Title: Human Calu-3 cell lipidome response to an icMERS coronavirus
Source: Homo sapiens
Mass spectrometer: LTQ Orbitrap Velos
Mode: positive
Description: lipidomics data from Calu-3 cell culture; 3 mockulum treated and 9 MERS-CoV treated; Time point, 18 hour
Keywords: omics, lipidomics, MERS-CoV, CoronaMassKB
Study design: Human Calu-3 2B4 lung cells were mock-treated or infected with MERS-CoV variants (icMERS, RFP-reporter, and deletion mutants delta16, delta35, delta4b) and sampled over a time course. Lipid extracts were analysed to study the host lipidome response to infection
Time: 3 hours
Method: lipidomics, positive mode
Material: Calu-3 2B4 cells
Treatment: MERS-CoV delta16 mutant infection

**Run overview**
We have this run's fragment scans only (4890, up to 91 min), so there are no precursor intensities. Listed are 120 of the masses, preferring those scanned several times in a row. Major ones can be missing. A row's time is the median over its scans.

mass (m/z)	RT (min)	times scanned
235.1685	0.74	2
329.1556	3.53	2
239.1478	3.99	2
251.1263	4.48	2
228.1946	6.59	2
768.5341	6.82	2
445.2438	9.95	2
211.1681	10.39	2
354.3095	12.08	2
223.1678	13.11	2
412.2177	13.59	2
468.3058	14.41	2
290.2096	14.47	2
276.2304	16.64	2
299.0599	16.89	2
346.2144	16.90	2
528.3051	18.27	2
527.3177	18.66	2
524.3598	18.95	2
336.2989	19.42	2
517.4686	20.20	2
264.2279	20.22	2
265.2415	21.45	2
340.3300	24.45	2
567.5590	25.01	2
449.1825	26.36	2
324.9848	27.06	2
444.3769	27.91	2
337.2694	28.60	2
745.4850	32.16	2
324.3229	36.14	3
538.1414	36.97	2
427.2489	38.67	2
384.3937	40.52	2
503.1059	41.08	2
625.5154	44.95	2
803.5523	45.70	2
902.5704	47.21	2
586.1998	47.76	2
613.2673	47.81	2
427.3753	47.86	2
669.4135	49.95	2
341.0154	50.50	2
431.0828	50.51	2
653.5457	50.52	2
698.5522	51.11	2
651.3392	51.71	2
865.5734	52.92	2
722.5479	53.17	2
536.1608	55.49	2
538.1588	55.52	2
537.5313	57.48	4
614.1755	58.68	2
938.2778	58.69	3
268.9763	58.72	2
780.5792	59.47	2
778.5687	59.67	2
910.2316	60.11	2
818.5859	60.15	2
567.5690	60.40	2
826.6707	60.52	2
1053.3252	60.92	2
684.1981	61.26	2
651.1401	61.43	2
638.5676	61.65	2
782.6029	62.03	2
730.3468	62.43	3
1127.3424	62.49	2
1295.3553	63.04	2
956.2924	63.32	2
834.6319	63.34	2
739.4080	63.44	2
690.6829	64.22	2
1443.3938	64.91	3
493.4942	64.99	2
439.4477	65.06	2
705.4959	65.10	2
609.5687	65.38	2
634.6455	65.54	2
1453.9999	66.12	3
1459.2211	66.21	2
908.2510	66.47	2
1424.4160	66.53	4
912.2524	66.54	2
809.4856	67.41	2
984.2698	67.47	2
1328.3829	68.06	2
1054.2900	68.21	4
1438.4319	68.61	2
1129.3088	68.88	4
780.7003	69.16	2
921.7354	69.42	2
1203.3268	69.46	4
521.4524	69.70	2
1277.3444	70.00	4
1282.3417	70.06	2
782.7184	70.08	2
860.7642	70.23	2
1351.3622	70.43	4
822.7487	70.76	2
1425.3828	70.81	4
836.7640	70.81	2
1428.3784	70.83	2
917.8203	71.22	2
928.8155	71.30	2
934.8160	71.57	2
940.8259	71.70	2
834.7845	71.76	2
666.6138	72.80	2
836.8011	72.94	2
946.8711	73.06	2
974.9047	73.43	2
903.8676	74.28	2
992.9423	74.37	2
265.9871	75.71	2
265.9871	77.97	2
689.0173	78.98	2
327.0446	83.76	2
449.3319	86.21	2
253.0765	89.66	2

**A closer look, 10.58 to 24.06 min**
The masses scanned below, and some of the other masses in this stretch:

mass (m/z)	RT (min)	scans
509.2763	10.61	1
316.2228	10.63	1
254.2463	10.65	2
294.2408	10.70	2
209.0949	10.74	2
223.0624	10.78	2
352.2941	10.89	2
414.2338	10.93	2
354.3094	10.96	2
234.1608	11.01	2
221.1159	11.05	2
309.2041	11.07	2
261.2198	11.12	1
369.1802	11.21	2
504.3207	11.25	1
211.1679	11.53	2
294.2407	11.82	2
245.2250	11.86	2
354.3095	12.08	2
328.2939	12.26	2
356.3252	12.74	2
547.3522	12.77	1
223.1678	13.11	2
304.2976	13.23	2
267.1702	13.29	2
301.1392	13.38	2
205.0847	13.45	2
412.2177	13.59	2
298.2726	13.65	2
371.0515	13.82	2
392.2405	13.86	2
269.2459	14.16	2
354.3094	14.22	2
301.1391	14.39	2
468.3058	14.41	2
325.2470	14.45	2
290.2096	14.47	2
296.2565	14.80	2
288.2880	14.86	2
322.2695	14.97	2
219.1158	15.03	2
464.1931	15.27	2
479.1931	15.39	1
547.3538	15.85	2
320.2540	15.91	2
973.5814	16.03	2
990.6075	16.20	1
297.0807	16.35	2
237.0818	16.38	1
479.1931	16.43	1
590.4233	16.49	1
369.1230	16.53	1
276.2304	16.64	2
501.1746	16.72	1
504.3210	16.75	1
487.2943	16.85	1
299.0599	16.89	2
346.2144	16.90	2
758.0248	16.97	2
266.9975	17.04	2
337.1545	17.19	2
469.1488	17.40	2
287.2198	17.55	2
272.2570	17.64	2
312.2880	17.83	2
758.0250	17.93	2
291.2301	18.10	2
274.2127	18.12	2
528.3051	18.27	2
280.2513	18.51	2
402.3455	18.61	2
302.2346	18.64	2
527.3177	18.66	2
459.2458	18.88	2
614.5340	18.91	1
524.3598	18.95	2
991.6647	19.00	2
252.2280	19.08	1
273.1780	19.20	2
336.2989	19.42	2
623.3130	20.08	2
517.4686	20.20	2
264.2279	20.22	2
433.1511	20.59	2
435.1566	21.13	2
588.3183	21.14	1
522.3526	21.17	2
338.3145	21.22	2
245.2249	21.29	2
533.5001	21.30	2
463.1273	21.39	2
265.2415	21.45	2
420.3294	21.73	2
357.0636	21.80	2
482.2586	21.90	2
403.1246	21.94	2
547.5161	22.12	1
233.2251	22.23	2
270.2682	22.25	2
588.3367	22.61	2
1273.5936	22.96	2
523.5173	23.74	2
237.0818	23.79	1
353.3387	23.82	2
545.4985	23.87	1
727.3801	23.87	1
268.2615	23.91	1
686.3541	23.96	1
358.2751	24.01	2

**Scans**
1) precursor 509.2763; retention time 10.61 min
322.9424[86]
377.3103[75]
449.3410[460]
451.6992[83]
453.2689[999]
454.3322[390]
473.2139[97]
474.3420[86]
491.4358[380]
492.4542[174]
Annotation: Tentative composition C29H43NaO4P+. Another ion of the same compound would help confirm this.

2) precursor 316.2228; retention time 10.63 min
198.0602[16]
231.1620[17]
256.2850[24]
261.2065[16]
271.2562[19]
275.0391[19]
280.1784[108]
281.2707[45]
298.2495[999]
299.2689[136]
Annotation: Composition C18H31NNaO2+; not identified further. Another ion of the same compound would help confirm this. Some main peaks are unassigned, so the spectrum may be mixed.

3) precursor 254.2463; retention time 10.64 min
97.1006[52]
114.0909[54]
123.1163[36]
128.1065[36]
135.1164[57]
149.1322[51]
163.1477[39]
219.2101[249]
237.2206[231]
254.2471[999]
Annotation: Tentatively the lipid FA 16:1 amide (C16H31NO, [M+H]+).
Peak formulas, by exact mass: m/z 97.1006 C7H13+ (C9H19NO lost) | m/z 114.0909 C6H12NO+ (C10H20 lost) | m/z 123.1163 C9H15+ (C7H17NO lost) | m/z 128.1065 C7H14NO+ (C9H18 lost) | m/z 135.1164 C10H15+ | m/z 219.2101 C16H27+ (H2O + NH3 lost) | m/z 237.2206 C16H29O+ (NH3 lost) | m/z 254.2471 C16H32NO+ precursor

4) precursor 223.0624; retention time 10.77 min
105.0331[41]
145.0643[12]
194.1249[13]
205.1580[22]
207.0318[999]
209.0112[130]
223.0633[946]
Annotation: Reads as siloxane background ion.

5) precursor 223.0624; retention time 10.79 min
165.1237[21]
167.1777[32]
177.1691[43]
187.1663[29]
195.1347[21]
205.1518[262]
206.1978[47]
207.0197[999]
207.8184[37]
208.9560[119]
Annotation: Reads as siloxane background ion. A better scan would help confirm this.

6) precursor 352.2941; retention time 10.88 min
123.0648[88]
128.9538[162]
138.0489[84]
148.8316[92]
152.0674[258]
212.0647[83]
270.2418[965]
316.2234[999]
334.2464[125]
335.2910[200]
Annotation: Tentative composition C20H38N3O2+. A better scan would help confirm this.

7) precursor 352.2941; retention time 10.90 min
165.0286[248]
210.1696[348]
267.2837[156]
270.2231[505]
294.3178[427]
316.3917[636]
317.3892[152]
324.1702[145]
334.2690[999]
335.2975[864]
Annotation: Tentative composition C20H38N3O2+. A better scan would help confirm this. Some main peaks are unassigned, so the spectrum may be mixed.

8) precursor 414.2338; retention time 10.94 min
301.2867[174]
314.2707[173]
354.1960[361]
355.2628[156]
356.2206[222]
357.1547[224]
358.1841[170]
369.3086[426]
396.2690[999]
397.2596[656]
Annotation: Composition C21H33N3NaO4+; not identified further. Another ion of the same compound would help confirm this.

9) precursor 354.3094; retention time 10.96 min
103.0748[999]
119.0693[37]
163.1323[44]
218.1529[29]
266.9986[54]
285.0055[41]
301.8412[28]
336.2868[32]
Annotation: Reads as siloxane background ion. A better scan would help confirm this.

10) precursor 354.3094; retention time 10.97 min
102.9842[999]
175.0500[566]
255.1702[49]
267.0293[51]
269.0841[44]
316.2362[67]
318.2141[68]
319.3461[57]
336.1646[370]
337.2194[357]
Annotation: Reads as siloxane background ion. A better scan would help confirm this.

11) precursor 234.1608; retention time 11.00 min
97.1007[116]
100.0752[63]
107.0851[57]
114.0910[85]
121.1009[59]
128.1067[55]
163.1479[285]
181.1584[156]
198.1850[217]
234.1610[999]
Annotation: Tentative composition C12H25ClNO+. A better scan would help confirm this.
Peak formulas, by exact mass: m/z 97.1007 C7H13+ (C5H12ClNO lost) | m/z 100.0752 C5H10NO+ (C7H15Cl lost) | m/z 107.0851 C8H11+ | m/z 114.0910 C6H12NO+ (C6H13Cl lost) | m/z 121.1009 C9H13+ | m/z 128.1067 C7H14NO+ (C5H11Cl lost) | m/z 198.1850 C12H24NO+ (HCl lost) | m/z 234.1610 C12H25ClNO+ precursor

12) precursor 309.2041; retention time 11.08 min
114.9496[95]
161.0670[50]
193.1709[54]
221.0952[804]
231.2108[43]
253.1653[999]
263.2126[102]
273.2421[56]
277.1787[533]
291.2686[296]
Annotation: Composition C18H29O4+; not identified further. A better scan would help confirm this. Some main peaks are unassigned, so the spectrum may be mixed.

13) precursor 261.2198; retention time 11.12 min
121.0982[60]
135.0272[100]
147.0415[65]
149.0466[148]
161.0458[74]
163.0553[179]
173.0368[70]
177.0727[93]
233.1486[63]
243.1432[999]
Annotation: Tentative composition C18H29O+. A better scan would help confirm this. Some main peaks are unassigned, so the spectrum may be mixed.

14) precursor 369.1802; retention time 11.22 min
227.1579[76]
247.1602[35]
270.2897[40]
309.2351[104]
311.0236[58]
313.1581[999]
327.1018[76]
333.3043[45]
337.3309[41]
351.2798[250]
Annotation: Tentative composition C21H25N2O4+. A better scan would help confirm this. Some main peaks are unassigned, so the spectrum may be mixed.

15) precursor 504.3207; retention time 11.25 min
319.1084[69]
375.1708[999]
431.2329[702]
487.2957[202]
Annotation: Tentative composition C29H47NO4P+.
Chance of each structure for C29H43O4P [M+NH4]+: CC(C)(C)c1cc2c(c(C(C)(C)C)c1)OP(=O)(O)Oc1c(cc(C(C)(C)C)cc1C(C)(C)C)C2 0.47 | not listed 0.53
Peak formulas, by exact mass: m/z 319.1084 C17H20O4P+ (C12H27N lost) | m/z 375.1708 C21H28O4P+ (C8H19N lost) | m/z 431.2329 C25H36O4P+ (C4H11N lost) | m/z 487.2957 C29H44O4P+ (NH3 lost)

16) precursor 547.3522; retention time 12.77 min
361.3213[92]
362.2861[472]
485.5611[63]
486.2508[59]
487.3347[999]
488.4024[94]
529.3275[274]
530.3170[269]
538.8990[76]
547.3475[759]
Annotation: Ranked ion formulas (unconfirmed): C31H51N2O4S+, score 0.17. Precursor loses C2H4O2 to 487.3347.

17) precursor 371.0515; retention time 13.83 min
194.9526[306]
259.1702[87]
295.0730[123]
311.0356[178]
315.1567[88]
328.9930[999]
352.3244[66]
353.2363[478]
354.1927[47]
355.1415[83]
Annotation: Reads as metal adduct ion. A better scan would help confirm this.

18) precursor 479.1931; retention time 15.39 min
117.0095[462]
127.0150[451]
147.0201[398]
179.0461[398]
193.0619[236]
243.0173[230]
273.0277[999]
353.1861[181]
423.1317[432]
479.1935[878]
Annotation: Likely formula C21H36O8P2 ([M+H]+, ion C21H37O8P2+).
Chance of each structure for C21H36O8P2 [M+H]+: COP(=O)(OC)OCC1(CO)COP(Oc2ccc(C(C)(C)C)cc2C(C)(C)C)OC1 (in silico) 0.13 | not listed 0.87
Peak formulas, by exact mass: m/z 127.0150 C2H8O4P+ | m/z 147.0201 C5H8O3P+ | m/z 179.0461 C6H12O4P+ | m/z 193.0619 C7H14O4P+ | m/z 243.0173 C6H13O6P2+ | m/z 273.0277 C7H15O7P2+ | m/z 353.1861 C19H30O4P+ (C2H7O4P lost) | m/z 423.1317 C17H29O8P2+ (C4H8 lost) | m/z 479.1935 C21H37O8P2+ precursor

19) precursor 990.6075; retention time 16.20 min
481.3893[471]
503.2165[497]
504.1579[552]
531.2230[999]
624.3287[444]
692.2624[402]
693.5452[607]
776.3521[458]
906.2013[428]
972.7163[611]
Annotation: Tentative composition C58H90NO8P2+. Another ion of the same compound would help confirm this.

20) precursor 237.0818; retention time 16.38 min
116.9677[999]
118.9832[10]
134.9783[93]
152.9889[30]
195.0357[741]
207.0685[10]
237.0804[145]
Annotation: Reads as inorganic or metal-containing ion.

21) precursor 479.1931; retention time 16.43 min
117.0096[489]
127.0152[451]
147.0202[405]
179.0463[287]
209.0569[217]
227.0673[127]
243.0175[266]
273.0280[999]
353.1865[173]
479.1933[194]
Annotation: Likely formula C21H36O8P2 ([M+H]+, ion C21H37O8P2+).
Chance of each structure for C21H36O8P2 [M+H]+: COP(=O)(OC)OCC1(CO)COP(Oc2ccc(C(C)(C)C)cc2C(C)(C)C)OC1 (in silico) 0.13 | not listed 0.87
Peak formulas, by exact mass: m/z 127.0152 C2H8O4P+ | m/z 147.0202 C5H8O3P+ | m/z 179.0463 C6H12O4P+ | m/z 209.0569 C7H14O5P+ | m/z 243.0175 C6H13O6P2+ | m/z 273.0280 C7H15O7P2+ | m/z 353.1865 C19H30O4P+ (C2H7O4P lost) | m/z 479.1933 C21H37O8P2+ precursor

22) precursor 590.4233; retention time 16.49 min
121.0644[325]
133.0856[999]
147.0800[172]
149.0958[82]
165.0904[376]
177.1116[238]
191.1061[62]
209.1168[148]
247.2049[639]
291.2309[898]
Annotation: [M+NH4]+ of C31H56O9; a weak lead is CCCCCCCCCc1ccc(OCCOCCOCCOCCOCCOCCOCCOCCO)cc1 or something close to it.
Chance of each structure for C31H56O9 [M+NH4]+: CCCCCCCCCc1ccc(OCCOCCOCCOCCOCCOCCOCCOCCO)cc1 0.32 | CCCCCCC(C)(C)c1ccc(OCCOCCOCCOCCOCCOCCOCCOCCO)cc1 0.06 | CCC(C)CCC(CC)c1ccc(OCCOCCOCCOCCOCCOCCOCCOCCO)cc1 0.04 | CCCCC(CCCC)c1ccc(OCCOCCOCCOCCOCCOCCOCCOCCO)cc1 0.04 | CCCCCC(C)(CC)c1ccc(OCCOCCOCCOCCOCCOCCOCCOCCO)cc1 0.03 | not listed 0.51
Peak formulas, by exact mass: m/z 121.0644 C8H9O+ | m/z 147.0800 C10H11O+ | m/z 149.0958 C10H13O+ | m/z 165.0904 C10H13O2+ | m/z 191.1061 C12H15O2+ | m/z 209.1168 C12H17O3+ | m/z 247.2049 C17H27O+ | m/z 291.2309 C19H31O2+

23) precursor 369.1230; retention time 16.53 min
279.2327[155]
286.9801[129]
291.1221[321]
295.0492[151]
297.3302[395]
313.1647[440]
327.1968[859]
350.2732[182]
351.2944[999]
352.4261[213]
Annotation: Tentative composition C21H22O4P+. A better scan would help confirm this.

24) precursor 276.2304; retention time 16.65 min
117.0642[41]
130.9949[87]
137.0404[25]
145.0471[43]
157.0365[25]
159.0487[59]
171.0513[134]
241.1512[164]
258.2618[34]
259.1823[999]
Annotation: Composition C18H30NO+; not identified further. A better scan would help confirm this. Some main peaks are unassigned, so the spectrum may be mixed.

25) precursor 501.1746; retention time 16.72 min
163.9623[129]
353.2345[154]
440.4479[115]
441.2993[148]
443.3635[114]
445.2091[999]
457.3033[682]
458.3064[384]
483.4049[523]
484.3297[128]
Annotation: Tentative composition C21H36NaO8P2+. Another ion of the same compound would help confirm this.

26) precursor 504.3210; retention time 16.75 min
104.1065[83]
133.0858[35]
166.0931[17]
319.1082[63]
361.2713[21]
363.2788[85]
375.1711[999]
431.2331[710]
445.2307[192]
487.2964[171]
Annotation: Tentative composition C29H47NO4P+.
Chance of each structure for C29H43O4P [M+NH4]+: CC(C)(C)c1cc2c(c(C(C)(C)C)c1)OP(=O)(O)Oc1c(cc(C(C)(C)C)cc1C(C)(C)C)C2 0.47 | not listed 0.53
Peak formulas, by exact mass: m/z 319.1082 C17H20O4P+ (C12H27N lost) | m/z 375.1711 C21H28O4P+ (C8H19N lost) | m/z 431.2331 C25H36O4P+ (C4H11N lost) | m/z 487.2964 C29H44O4P+ (NH3 lost)

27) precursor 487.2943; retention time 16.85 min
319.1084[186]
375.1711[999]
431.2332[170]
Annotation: [M+H]+ of C29H43O4P; best candidate, uncertain: CC(C)(C)c1cc2c(c(C(C)(C)C)c1)OP(=O)(O)Oc1c(cc(C(C)(C)C)cc1C(C)(C)C)C2. Likely class: Organic phosphoric acids and derivatives.
Chance of each structure for C29H43O4P [M+H]+: CC(C)(C)c1cc2c(c(C(C)(C)C)c1)OP(=O)(O)Oc1c(cc(C(C)(C)C)cc1C(C)(C)C)C2 0.53 | CC(C)(C)c1ccc2c(C(C)(C)C)c1Cc1c(C(C)(C)C)ccc(c1C(C)(C)C)OP(=O)(O)O2 0.04 | COP1(=O)Oc2c(cc(C(C)(C)C)cc2C(C)(C)C)-c2cc(C(C)(C)C)cc(C(C)(C)C)c2O1 0.04 | CC(C)(C)c1cc2c(c(C(C)(C)C)c1)Cc1c(cc(C(C)(C)C)cc1C(C)(C)C)OP(=O)(O)O2 0.04 | not listed 0.35
Peak formulas, by exact mass: m/z 319.1084 C17H20O4P+ (C12H24 lost) | m/z 375.1711 C21H28O4P+ (C8H16 lost) | m/z 431.2332 C25H36O4P+ (C4H8 lost)

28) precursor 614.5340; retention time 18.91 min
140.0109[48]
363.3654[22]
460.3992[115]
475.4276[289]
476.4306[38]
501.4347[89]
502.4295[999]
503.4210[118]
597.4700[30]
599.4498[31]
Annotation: Reads as inorganic or metal-containing ion. A better scan would help confirm this.

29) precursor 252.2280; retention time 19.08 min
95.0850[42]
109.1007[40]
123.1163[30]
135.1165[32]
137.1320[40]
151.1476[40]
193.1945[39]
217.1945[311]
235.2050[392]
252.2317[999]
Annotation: Unknown.

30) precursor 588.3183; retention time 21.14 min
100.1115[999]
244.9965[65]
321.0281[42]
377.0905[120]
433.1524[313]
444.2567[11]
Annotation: Ranked ion formulas (unconfirmed): C29H52NO7P2+, score 0.38. Fragments with one fitting formula: 100.1115 C6H14N+.

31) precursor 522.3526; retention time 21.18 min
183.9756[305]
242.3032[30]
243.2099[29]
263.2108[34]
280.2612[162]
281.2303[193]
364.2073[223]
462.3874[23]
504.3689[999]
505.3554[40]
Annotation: Composition C26H53NO7P+; not identified further. A better scan would help confirm this. Some main peaks are unassigned, so the spectrum may be mixed.

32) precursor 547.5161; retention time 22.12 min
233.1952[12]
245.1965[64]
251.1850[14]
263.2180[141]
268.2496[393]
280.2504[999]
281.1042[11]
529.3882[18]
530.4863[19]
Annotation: Ranked ion formulas (unconfirmed): C35H67N2O2+, score 0.72. If right, neutral C35H66N2O2, [M+H]+.

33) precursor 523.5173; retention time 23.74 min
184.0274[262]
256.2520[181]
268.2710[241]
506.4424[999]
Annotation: Tentative composition C33H67N2O2+. A better scan would help confirm this. Some main peaks are unassigned, so the spectrum may be mixed.

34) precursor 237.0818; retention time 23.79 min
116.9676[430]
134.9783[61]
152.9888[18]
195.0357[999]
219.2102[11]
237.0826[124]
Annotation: Reads as inorganic or metal-containing ion.

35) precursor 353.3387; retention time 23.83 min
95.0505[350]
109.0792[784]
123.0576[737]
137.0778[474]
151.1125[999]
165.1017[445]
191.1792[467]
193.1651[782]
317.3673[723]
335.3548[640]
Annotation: Composition C23H45O2+; not identified further. A better scan would help confirm this. Some main peaks are unassigned, so the spectrum may be mixed.

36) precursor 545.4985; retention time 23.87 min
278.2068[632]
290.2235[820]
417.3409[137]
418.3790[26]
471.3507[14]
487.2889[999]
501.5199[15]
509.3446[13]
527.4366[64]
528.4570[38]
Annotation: Tentative composition C33H66N2NaO2+. Another ion of the same compound would help confirm this.

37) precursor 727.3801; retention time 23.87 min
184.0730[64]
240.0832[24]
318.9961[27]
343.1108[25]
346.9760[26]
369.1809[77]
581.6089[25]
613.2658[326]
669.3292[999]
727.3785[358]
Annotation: Ranked ion formulas (unconfirmed): C32H59N2O16+, score 0.08.

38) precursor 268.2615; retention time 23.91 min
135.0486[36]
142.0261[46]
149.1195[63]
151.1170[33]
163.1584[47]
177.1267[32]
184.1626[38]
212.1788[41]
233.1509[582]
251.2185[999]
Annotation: Tentative composition C17H34NO+. May be an in-source fragment. Some main peaks are unassigned, so the spectrum may be mixed.

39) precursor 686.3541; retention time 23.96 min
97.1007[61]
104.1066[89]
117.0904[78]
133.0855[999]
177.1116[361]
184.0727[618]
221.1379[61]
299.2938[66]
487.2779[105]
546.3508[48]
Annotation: Fragments with one fitting formula: 133.0855 C6H13O3+, 104.1066 C5H14NO+, 97.1007 C7H13+.

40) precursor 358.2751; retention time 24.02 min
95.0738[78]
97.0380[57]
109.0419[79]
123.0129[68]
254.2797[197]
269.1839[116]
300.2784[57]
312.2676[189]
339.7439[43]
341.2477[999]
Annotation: Tentative composition C20H40NO2S+. A better scan would help confirm this.

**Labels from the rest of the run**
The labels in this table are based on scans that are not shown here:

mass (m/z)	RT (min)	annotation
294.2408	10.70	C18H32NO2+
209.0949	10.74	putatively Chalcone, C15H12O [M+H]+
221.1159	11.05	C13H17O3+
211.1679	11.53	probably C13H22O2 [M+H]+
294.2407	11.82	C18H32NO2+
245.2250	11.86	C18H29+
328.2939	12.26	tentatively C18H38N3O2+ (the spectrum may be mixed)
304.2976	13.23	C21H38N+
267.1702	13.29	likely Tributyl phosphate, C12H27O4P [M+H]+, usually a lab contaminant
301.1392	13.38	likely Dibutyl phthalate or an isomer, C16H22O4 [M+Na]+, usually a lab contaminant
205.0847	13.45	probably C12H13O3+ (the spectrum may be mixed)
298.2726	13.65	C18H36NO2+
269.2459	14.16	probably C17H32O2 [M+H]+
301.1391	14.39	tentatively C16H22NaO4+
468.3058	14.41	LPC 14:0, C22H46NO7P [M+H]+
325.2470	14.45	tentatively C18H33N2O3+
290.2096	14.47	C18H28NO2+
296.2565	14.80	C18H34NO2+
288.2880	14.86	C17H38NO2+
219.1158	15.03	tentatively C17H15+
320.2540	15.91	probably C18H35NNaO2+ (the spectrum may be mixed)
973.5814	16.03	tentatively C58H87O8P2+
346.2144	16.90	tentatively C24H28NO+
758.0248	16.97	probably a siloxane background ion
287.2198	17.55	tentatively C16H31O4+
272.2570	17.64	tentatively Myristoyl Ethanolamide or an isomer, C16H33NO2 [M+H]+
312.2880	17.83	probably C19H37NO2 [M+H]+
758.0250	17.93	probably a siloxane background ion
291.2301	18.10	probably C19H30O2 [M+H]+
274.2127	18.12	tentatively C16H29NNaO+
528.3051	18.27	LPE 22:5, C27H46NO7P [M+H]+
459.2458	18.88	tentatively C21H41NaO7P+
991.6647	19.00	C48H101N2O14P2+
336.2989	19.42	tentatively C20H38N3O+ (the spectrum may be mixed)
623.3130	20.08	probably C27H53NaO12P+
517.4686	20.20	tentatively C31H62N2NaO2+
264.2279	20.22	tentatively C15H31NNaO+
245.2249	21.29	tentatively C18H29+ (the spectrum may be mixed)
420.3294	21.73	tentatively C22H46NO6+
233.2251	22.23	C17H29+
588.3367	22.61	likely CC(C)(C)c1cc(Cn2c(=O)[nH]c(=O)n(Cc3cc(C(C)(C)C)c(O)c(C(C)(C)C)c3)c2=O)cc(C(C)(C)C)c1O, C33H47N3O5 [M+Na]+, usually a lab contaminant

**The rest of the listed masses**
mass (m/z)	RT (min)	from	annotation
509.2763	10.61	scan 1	tentatively C29H43NaO4P+
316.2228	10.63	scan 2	probably C18H31NNaO2+ (the spectrum may be mixed)
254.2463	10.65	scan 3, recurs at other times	tentatively FA 16:1 amide, C16H31NO [M+H]+ (perhaps background, or a peak's tail)
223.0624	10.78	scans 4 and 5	probably a siloxane background ion
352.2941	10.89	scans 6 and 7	tentatively C20H38N3O2+
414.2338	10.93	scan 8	probably C21H33N3NaO4+
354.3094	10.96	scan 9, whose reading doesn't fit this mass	not assigned
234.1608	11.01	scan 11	tentatively C12H25ClNO+
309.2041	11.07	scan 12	probably C18H29O4+ (the spectrum may be mixed)
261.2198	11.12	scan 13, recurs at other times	tentatively C18H29O+ (the spectrum may be mixed) (perhaps background, or a peak's tail)
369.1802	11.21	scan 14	tentatively C21H25N2O4+ (the spectrum may be mixed)
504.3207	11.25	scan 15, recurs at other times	tentatively C29H47NO4P+ (perhaps background, or a peak's tail)
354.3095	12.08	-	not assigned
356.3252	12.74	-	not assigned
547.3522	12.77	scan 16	not assigned
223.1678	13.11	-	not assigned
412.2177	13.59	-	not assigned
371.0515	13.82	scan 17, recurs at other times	probably a metal adduct ion (perhaps background, or a peak's tail)
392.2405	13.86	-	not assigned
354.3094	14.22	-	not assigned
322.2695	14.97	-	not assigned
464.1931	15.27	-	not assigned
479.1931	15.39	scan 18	probably C21H36O8P2 [M+H]+
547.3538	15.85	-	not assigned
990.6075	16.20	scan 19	tentatively C58H90NO8P2+
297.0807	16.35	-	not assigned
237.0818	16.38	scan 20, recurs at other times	probably an inorganic or metal-containing ion (perhaps background, or a peak's tail)
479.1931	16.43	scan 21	probably C21H36O8P2 [M+H]+
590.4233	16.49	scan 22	tentatively CCCCCCCCCc1ccc(OCCOCCOCCOCCOCCOCCOCCOCCO)cc1 or an isomer, C31H56O9 [M+NH4]+, usually a lab contaminant
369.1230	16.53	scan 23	tentatively C21H22O4P+
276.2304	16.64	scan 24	probably C18H30NO+ (the spectrum may be mixed)
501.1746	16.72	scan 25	tentatively C21H36NaO8P2+
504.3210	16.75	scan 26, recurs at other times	tentatively C29H47NO4P+ (perhaps background, or a peak's tail)
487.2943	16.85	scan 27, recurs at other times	tentatively CC(C)(C)c1cc2c(c(C(C)(C)C)c1)OP(=O)(O)Oc1c(cc(C(C)(C)C)cc1C(C)(C)C)C2, C29H43O4P [M+H]+, usually a lab contaminant (perhaps background, or a peak's tail)
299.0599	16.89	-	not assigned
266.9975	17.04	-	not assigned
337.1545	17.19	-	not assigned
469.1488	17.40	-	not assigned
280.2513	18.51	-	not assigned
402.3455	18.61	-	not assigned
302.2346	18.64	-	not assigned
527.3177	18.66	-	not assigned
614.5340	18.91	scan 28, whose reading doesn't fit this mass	not assigned
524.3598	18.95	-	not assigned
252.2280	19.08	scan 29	not assigned
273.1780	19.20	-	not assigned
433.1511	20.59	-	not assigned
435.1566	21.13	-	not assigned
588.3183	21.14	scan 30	not assigned
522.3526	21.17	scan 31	probably C26H53NO7P+ (the spectrum may be mixed)
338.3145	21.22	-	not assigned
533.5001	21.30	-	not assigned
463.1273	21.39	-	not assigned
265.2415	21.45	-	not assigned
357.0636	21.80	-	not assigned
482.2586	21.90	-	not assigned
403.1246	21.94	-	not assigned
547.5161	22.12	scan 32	not assigned
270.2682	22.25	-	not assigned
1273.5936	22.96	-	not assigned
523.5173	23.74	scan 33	tentatively C33H67N2O2+ (the spectrum may be mixed)
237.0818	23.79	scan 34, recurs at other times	probably an inorganic or metal-containing ion (perhaps background, or a peak's tail)
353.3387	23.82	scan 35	probably C23H45O2+ (the spectrum may be mixed)
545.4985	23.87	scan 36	tentatively C33H66N2NaO2+
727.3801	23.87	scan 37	not assigned
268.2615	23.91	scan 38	tentatively C17H34NO+ (the spectrum may be mixed)
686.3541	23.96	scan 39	not assigned
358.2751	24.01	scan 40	tentatively C20H40NO2S+